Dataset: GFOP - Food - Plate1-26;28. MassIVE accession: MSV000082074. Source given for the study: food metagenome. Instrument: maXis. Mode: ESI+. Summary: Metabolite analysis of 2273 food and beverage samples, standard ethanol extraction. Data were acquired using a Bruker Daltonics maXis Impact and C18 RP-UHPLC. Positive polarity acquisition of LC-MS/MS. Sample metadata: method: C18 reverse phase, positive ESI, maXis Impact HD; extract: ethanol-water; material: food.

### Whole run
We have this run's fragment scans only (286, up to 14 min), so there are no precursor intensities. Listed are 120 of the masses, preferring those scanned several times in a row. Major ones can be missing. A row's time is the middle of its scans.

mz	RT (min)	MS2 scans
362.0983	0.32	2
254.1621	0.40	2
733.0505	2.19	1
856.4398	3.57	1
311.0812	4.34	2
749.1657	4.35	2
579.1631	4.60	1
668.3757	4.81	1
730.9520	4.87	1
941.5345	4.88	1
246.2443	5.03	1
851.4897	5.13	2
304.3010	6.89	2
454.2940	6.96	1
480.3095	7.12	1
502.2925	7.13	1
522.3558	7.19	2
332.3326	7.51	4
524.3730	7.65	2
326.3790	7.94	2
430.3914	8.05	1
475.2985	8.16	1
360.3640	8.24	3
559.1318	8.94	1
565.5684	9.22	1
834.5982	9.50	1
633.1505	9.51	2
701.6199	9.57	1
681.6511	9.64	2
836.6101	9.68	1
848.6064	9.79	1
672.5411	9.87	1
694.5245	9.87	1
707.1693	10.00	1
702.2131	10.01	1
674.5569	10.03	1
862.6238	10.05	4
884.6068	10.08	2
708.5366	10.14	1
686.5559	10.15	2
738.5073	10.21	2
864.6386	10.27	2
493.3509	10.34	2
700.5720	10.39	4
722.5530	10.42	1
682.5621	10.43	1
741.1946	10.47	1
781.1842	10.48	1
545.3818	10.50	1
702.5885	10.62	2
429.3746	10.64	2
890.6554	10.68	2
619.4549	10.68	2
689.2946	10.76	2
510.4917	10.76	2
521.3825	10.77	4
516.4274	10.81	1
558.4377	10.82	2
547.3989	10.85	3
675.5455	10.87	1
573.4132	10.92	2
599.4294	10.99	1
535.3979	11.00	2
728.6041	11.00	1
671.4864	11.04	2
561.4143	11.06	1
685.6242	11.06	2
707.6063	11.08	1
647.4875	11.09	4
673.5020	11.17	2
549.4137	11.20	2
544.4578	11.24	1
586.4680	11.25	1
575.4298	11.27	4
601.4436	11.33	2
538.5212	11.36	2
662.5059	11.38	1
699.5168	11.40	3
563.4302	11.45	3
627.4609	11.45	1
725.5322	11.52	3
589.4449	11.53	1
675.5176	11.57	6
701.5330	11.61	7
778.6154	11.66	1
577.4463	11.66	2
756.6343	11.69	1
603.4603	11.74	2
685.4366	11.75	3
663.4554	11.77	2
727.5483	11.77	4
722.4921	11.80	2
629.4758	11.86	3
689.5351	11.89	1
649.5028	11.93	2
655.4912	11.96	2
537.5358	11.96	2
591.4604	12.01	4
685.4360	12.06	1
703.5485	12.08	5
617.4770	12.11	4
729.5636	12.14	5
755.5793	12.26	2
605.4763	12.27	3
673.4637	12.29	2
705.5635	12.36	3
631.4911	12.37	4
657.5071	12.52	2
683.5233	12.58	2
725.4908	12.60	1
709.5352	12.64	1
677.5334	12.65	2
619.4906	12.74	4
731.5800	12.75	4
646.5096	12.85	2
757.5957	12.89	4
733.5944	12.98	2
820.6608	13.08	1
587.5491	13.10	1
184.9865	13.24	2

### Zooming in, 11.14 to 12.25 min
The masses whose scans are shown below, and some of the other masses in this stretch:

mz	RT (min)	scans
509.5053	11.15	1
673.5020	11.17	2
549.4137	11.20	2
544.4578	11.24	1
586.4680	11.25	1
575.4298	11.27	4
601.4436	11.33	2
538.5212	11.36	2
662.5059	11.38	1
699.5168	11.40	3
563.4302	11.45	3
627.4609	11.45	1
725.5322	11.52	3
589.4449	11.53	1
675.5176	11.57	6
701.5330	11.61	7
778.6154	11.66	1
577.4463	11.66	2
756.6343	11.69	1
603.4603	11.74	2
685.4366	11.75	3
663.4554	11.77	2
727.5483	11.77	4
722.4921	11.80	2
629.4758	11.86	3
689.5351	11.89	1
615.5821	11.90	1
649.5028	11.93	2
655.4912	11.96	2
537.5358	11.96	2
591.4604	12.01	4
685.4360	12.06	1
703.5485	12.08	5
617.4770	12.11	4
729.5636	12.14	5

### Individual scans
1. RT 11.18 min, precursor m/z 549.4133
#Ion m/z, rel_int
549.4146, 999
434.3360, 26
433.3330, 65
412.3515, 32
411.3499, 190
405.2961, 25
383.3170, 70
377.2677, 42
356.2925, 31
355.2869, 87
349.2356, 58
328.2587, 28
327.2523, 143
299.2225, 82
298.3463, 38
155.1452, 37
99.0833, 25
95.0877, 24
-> Tentative composition C31H58NaO6+.
Assigned peaks:
327.2523 C17H36NaO4+
349.2356 C19H34NaO4+
355.2869 C21H39O4+ loss of C10H19NaO2
377.2677 C21H38NaO4+ loss of C10H20O2
411.3499 C25H47O4+ loss of C6H11NaO2
433.3330 C25H46NaO4+ loss of C6H12O2
549.4146 C31H58NaO6+ precursor

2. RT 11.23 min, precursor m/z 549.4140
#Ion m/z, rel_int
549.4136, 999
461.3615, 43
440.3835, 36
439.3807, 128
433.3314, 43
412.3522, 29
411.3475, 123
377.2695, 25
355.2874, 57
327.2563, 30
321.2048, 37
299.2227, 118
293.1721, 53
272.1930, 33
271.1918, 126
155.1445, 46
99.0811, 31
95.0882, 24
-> Tentative composition C31H58NaO6+.
Assigned peaks:
99.0811 C6H11O+
155.1445 C10H19O+
271.1918 C15H27O4+
321.2048 C17H30NaO4+
327.2563 C19H35O4+
355.2874 C21H39O4+ loss of C10H19NaO2
377.2695 C21H38NaO4+ loss of C10H20O2
433.3314 C25H46NaO4+ loss of C6H12O2
461.3615 C27H50NaO4+ loss of C4H8O2
549.4136 C31H58NaO6+ precursor

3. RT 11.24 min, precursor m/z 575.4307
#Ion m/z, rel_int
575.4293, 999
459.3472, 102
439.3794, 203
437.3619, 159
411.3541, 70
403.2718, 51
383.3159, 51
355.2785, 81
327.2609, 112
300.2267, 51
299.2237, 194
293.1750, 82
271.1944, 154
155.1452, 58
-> Tentative composition C33H60NaO6+. Confidence 0.76.
Assigned peaks:
299.2237 C17H31O4+
437.3619 C25H50NaO4+ loss of C8H10O2
459.3472 C27H48NaO4+ loss of C6H12O2
575.4293 C33H60NaO6+ precursor

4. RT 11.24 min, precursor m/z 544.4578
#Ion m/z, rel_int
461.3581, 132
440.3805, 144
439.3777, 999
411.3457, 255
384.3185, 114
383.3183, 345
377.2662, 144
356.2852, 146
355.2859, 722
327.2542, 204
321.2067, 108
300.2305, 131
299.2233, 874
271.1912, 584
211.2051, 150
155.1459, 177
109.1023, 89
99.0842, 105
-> The ion is C31H62NO6+. Confidence 0.97. Class: Glycerolipids. This scan alone may not settle the call.
Assigned peaks:
109.1023 C8H13+
271.1912 C15H27O4+
299.2233 C17H31O4+
327.2542 C19H35O4+
355.2859 C21H39O4+ loss of C10H23NO2
383.3183 C23H43O4+ loss of C8H19NO2

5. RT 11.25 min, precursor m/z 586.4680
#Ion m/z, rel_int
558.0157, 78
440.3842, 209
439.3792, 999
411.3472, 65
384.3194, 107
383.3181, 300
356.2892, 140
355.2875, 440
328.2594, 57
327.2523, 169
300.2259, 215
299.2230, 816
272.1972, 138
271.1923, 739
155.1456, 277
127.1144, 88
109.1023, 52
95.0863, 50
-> Tentative composition C33H64NO7+.
Assigned peaks:
95.0863 C7H11+
109.1023 C8H13+
271.1923 C15H27O4+
299.2230 C17H31O4+
355.2875 C21H39O4+
383.3181 C23H43O4+
411.3472 C25H47O4+ loss of C8H17NO3
439.3792 C27H51O4+ loss of C6H13NO3

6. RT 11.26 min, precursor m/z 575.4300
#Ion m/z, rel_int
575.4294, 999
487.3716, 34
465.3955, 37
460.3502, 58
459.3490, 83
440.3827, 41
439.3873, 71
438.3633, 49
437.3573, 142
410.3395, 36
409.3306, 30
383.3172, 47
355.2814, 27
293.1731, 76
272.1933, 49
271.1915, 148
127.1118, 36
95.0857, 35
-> Tentative composition C33H60NaO6+. This scan alone may not settle the call. Confidence 0.74.
Assigned peaks:
95.0857 C7H11+
127.1118 C8H15O+
271.1915 C15H27O4+
293.1731 C15H26NaO4+
409.3306 C23H46NaO4+ loss of C10H14O2
459.3490 C27H48NaO4+ loss of C6H12O2
575.4294 C33H60NaO6+ precursor

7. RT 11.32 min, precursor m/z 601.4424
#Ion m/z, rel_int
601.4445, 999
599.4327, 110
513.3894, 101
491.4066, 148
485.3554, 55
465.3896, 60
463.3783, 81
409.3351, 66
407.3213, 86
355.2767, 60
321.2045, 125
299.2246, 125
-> Tentative composition C35H62NaO6+. This scan alone may not settle the call.

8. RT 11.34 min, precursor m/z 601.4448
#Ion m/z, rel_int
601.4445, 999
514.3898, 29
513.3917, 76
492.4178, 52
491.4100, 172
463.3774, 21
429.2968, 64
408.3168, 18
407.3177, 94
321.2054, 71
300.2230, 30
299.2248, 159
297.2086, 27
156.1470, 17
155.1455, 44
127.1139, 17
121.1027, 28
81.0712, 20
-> Tentative composition C35H62NaO6+.
Assigned peaks:
81.0712 C6H9+
121.1027 C9H13+
297.2086 C17H29O4+
299.2248 C17H31O4+
321.2054 C17H30NaO4+
463.3774 C27H52NaO4+ loss of C8H10O2
513.3917 C31H54NaO4+ loss of C4H8O2
601.4445 C35H62NaO6+ precursor

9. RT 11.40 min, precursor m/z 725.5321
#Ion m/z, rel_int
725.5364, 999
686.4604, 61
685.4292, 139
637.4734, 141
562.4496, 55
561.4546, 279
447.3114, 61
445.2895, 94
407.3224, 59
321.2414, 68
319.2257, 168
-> Tentative composition C43H74NaO7+. This scan alone may not settle the call. Confidence 0.59.
Assigned peaks:
319.2257 C18H32NaO3+
321.2414 C18H34NaO3+
725.5364 C43H74NaO7+ precursor

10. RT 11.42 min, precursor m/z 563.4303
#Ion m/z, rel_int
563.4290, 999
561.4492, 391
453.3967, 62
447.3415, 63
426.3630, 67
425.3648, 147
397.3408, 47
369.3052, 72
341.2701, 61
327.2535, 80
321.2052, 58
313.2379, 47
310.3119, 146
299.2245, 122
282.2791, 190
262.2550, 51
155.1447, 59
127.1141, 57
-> The ion is C32H60NaO6+. This scan alone may not settle the call.

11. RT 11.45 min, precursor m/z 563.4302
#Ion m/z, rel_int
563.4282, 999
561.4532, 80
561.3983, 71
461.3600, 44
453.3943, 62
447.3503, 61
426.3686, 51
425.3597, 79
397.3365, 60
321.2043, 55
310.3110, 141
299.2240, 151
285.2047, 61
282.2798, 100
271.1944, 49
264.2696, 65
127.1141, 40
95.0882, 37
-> The ion is C32H60NaO6+. This scan alone may not settle the call.

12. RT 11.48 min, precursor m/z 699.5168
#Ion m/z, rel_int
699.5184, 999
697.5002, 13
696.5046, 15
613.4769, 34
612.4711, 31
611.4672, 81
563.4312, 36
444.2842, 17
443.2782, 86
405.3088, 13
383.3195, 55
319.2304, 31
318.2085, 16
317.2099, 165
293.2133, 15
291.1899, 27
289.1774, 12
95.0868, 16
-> Tentative composition C41H72NaO7+. Confidence 0.69.
Assigned peaks:
95.0868 C7H11+
293.2133 C18H29O3+
317.2099 C18H30NaO3+
319.2304 C20H31O3+
383.3195 C23H43O4+
443.2782 C25H40NaO5+
699.5184 C41H72NaO7+ precursor

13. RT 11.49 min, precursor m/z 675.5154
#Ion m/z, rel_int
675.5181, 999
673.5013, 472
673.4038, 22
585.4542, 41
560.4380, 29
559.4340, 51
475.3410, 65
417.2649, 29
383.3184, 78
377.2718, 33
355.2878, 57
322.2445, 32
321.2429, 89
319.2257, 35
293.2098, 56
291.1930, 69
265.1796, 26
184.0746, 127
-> Tentative composition C39H72NaO7+. This scan alone may not settle the call.

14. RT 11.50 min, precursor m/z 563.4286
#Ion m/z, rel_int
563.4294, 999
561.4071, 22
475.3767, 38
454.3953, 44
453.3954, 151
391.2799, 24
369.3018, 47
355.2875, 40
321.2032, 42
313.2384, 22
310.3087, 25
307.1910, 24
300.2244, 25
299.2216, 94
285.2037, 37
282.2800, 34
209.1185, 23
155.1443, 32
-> Tentative composition C32H60NaO6+.
Assigned peaks:
155.1443 C10H19O+
209.1185 C12H17O3+
299.2216 C15H32NaO4+
355.2875 C21H39O4+
475.3767 C28H52NaO4+ loss of C4H8O2
563.4294 C32H60NaO6+ precursor

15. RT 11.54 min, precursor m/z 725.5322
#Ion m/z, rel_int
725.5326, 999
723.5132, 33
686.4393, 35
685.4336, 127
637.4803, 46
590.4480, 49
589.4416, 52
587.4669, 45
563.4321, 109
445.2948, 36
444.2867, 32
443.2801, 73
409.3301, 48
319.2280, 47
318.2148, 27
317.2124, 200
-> Tentative composition C43H74NaO7+. This scan alone may not settle the call. Confidence 0.71.
Assigned peaks:
409.3301 C23H46NaO4+
444.2867 C25H41NaO5+•
445.2948 C25H42NaO5+
587.4669 C35H64NaO5+ loss of C8H10O2
725.5326 C43H74NaO7+ precursor

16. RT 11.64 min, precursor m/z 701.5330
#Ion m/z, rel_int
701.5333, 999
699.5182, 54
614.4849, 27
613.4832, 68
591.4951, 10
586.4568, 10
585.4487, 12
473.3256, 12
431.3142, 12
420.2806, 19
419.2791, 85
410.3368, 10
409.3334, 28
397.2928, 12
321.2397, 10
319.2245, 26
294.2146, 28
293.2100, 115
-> Tentative composition C41H74NaO7+.
Assigned peaks:
293.2100 C16H30NaO3+
319.2245 C18H32NaO3+
397.2928 C21H42NaO5+
419.2791 C23H40NaO5+
431.3142 C25H44NaO4+
473.3256 C27H46NaO5+
701.5333 C41H74NaO7+ precursor

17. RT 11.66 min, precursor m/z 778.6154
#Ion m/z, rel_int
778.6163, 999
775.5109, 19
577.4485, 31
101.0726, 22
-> The ion is C44H85NNaO8+. This ion alone may not settle the call.

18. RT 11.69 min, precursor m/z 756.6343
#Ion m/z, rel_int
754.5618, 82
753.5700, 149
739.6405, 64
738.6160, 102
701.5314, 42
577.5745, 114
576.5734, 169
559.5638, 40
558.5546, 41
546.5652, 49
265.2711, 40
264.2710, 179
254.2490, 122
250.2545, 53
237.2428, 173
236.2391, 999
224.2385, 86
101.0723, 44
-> Likely the lipid HexCer 38:1;O2 (C44H85NO8, [M+H]+). Confidence 0.79.
Assigned peaks:
224.2385 C15H30N+
236.2391 C16H30N+
250.2545 C17H32N+
254.2490 C16H32NO+
264.2710 C18H34N+
546.5652 C37H72NO+
576.5734 C38H74NO2+ loss of C6H12O6
577.5745 C42H73+

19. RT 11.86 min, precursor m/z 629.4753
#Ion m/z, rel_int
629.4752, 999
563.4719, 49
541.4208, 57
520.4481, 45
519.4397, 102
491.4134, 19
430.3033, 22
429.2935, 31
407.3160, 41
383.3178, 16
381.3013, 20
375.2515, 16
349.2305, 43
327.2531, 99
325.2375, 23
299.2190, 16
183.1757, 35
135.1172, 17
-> Tentative composition C37H66NaO6+.
Assigned peaks:
135.1172 C10H15+
183.1757 C12H23O+
375.2515 C21H36NaO4+
383.3178 C23H43O4+
491.4134 C31H55O4+ loss of C6H11NaO2
519.4397 C31H60NaO4+ loss of C6H6O2
563.4719 C35H63O5+ loss of C2H3NaO
629.4752 C37H66NaO6+ precursor

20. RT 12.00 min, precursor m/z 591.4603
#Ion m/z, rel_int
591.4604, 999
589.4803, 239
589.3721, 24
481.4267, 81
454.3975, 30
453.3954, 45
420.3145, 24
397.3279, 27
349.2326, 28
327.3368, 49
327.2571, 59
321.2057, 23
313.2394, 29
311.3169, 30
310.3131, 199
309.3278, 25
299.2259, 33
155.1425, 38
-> Tentative composition C34H64NaO6+. This scan alone may not settle the call.

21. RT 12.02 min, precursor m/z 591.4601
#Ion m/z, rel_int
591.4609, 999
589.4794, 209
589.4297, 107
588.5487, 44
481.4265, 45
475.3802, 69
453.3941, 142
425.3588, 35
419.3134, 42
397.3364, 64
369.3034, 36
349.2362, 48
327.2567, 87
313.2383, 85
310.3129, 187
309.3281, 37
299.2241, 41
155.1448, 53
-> The ion is C34H64NaO6+. Confidence 0.91. Class: Glycerolipids.
Assigned peaks:
155.1448 C10H19O+
299.2241 C17H31O4+
327.2567 C19H35O4+
349.2362 C19H34NaO4+
369.3034 C22H41O4+
419.3134 C24H44NaO4+ loss of C10H20O2
475.3802 C28H52NaO4+ loss of C6H12O2
591.4609 C34H64NaO6+ precursor

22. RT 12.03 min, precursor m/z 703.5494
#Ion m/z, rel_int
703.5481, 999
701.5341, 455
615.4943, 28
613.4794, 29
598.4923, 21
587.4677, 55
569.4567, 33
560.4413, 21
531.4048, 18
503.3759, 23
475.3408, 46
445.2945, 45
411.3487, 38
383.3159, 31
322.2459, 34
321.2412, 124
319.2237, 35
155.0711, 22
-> Tentative composition C41H76NaO7+.

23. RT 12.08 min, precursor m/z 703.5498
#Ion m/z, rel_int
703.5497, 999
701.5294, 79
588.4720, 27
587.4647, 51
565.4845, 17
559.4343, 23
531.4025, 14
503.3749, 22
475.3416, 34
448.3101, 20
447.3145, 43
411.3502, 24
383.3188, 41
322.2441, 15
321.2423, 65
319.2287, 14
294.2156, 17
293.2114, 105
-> No confident match or formula.

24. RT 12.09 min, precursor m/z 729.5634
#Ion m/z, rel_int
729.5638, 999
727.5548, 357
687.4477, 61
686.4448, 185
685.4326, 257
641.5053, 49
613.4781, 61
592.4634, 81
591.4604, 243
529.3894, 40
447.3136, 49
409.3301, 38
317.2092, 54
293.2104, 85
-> Tentative composition C43H78NaO7+. This scan alone may not settle the call.

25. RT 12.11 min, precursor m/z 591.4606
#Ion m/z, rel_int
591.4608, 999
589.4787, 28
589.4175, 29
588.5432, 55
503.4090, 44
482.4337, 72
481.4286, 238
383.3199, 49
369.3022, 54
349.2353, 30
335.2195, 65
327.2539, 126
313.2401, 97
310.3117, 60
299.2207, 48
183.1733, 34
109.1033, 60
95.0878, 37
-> Tentative composition C34H64NaO6+.
Assigned peaks:
299.2207 C15H32NaO4+
313.2401 C18H33O4+
335.2195 C18H32NaO4+
349.2353 C19H34NaO4+
369.3022 C22H41O4+
383.3199 C23H43O4+
481.4286 C30H57O4+ loss of C4H7NaO2
503.4090 C30H56NaO4+ loss of C4H8O2
591.4608 C34H64NaO6+ precursor

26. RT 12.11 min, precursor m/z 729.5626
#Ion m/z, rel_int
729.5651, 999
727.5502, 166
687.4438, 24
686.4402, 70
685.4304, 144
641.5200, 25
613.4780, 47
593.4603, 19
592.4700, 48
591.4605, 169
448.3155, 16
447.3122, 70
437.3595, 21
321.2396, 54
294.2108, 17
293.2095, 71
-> Tentative composition C43H78NaO7+. This scan alone may not settle the call.

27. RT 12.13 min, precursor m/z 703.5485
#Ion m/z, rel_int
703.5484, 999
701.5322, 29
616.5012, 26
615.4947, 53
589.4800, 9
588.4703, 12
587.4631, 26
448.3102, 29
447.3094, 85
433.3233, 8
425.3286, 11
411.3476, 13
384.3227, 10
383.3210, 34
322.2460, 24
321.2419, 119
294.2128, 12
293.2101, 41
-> Tentative composition C41H76NaO7+.
Assigned peaks:
293.2101 C16H30NaO3+
321.2419 C18H34NaO3+
447.3094 C25H44NaO5+
703.5484 C41H76NaO7+ precursor

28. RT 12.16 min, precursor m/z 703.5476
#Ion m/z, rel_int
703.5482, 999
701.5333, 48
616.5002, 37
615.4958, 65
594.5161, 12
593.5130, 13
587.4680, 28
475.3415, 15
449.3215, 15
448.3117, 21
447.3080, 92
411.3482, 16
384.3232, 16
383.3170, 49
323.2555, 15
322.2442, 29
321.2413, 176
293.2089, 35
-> Tentative composition C41H76NaO7+.

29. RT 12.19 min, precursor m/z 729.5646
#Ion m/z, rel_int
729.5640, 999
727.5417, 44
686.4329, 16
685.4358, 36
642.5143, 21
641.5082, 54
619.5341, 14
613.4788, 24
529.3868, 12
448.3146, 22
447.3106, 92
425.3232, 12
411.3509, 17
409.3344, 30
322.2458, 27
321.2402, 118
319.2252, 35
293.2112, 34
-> Tentative composition C43H78NaO7+.
Assigned peaks:
319.2252 C18H32NaO3+
321.2402 C18H34NaO3+
409.3344 C25H45O4+
411.3509 C25H47O4+
529.3868 C31H54NaO5+
729.5640 C43H78NaO7+ precursor

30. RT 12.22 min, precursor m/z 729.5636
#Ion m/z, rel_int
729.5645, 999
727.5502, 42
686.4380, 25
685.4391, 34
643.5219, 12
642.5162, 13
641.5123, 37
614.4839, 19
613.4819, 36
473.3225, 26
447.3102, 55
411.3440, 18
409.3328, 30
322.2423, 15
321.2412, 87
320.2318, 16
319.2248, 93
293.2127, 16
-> Tentative composition C43H78NaO7+.
Assigned peaks:
293.2127 C18H29O3+
319.2248 C18H32NaO3+
321.2412 C18H34NaO3+
447.3102 C25H44NaO5+
613.4819 C37H66NaO5+ loss of C6H12O2
641.5123 C39H70NaO5+ loss of C4H8O2
729.5645 C43H78NaO7+ precursor

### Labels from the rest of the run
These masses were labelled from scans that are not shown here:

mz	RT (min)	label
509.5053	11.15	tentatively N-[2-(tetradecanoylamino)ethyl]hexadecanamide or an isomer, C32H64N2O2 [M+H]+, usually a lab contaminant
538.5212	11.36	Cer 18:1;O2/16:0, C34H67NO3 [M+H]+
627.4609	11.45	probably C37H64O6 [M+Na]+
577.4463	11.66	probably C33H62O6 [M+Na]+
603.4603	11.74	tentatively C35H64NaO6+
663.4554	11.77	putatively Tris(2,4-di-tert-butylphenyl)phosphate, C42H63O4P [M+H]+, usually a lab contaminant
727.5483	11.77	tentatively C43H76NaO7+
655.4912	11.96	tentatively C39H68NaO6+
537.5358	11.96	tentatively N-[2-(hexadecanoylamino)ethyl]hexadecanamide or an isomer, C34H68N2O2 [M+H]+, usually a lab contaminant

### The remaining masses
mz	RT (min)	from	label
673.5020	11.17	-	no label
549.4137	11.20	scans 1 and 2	tentatively C31H58NaO6+
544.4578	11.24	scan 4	probably C31H62NO6+
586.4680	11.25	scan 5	tentatively C33H64NO7+
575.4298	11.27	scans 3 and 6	tentatively C33H60NaO6+
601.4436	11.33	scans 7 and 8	tentatively C35H62NaO6+
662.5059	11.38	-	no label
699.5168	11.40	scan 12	tentatively C41H72NaO7+
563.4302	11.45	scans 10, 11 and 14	probably C32H60NaO6+
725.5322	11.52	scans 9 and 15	tentatively C43H74NaO7+
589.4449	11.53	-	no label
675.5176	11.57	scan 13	tentatively C39H72NaO7+
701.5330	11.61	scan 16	tentatively C41H74NaO7+
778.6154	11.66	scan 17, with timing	probably [M+Na]+ of the molecule that gives 756.6343 (likely HexCer 38:1;O2)
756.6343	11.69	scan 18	likely HexCer 38:1;O2, C44H85NO8 [M+H]+
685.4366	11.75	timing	probably [M+Na]+ of the molecule that gives 663.4554 (putatively Tris(2,4-di-tert-butylphenyl)phosphate), usually a lab contaminant
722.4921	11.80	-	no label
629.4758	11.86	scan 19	tentatively C37H66NaO6+
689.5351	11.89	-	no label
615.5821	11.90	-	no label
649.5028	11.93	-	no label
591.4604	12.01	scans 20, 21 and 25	tentatively C34H64NaO6+
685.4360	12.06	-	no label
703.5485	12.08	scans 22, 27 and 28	tentatively C41H76NaO7+
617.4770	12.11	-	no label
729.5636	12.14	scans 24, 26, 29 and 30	tentatively C43H78NaO7+

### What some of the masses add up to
- At 11.69 min, 2 masses probably come from one molecule, likely HexCer 38:1;O2 (C44H85NO8): 756.6343 [M+H]+ and 778.6154 [M+Na]+.
- At 11.77 min, 2 masses probably come from one molecule, putatively Tris(2,4-di-tert-butylphenyl)phosphate (C42H63O4P), usually a lab contaminant: 663.4554 [M+H]+ and 685.4366 [M+Na]+.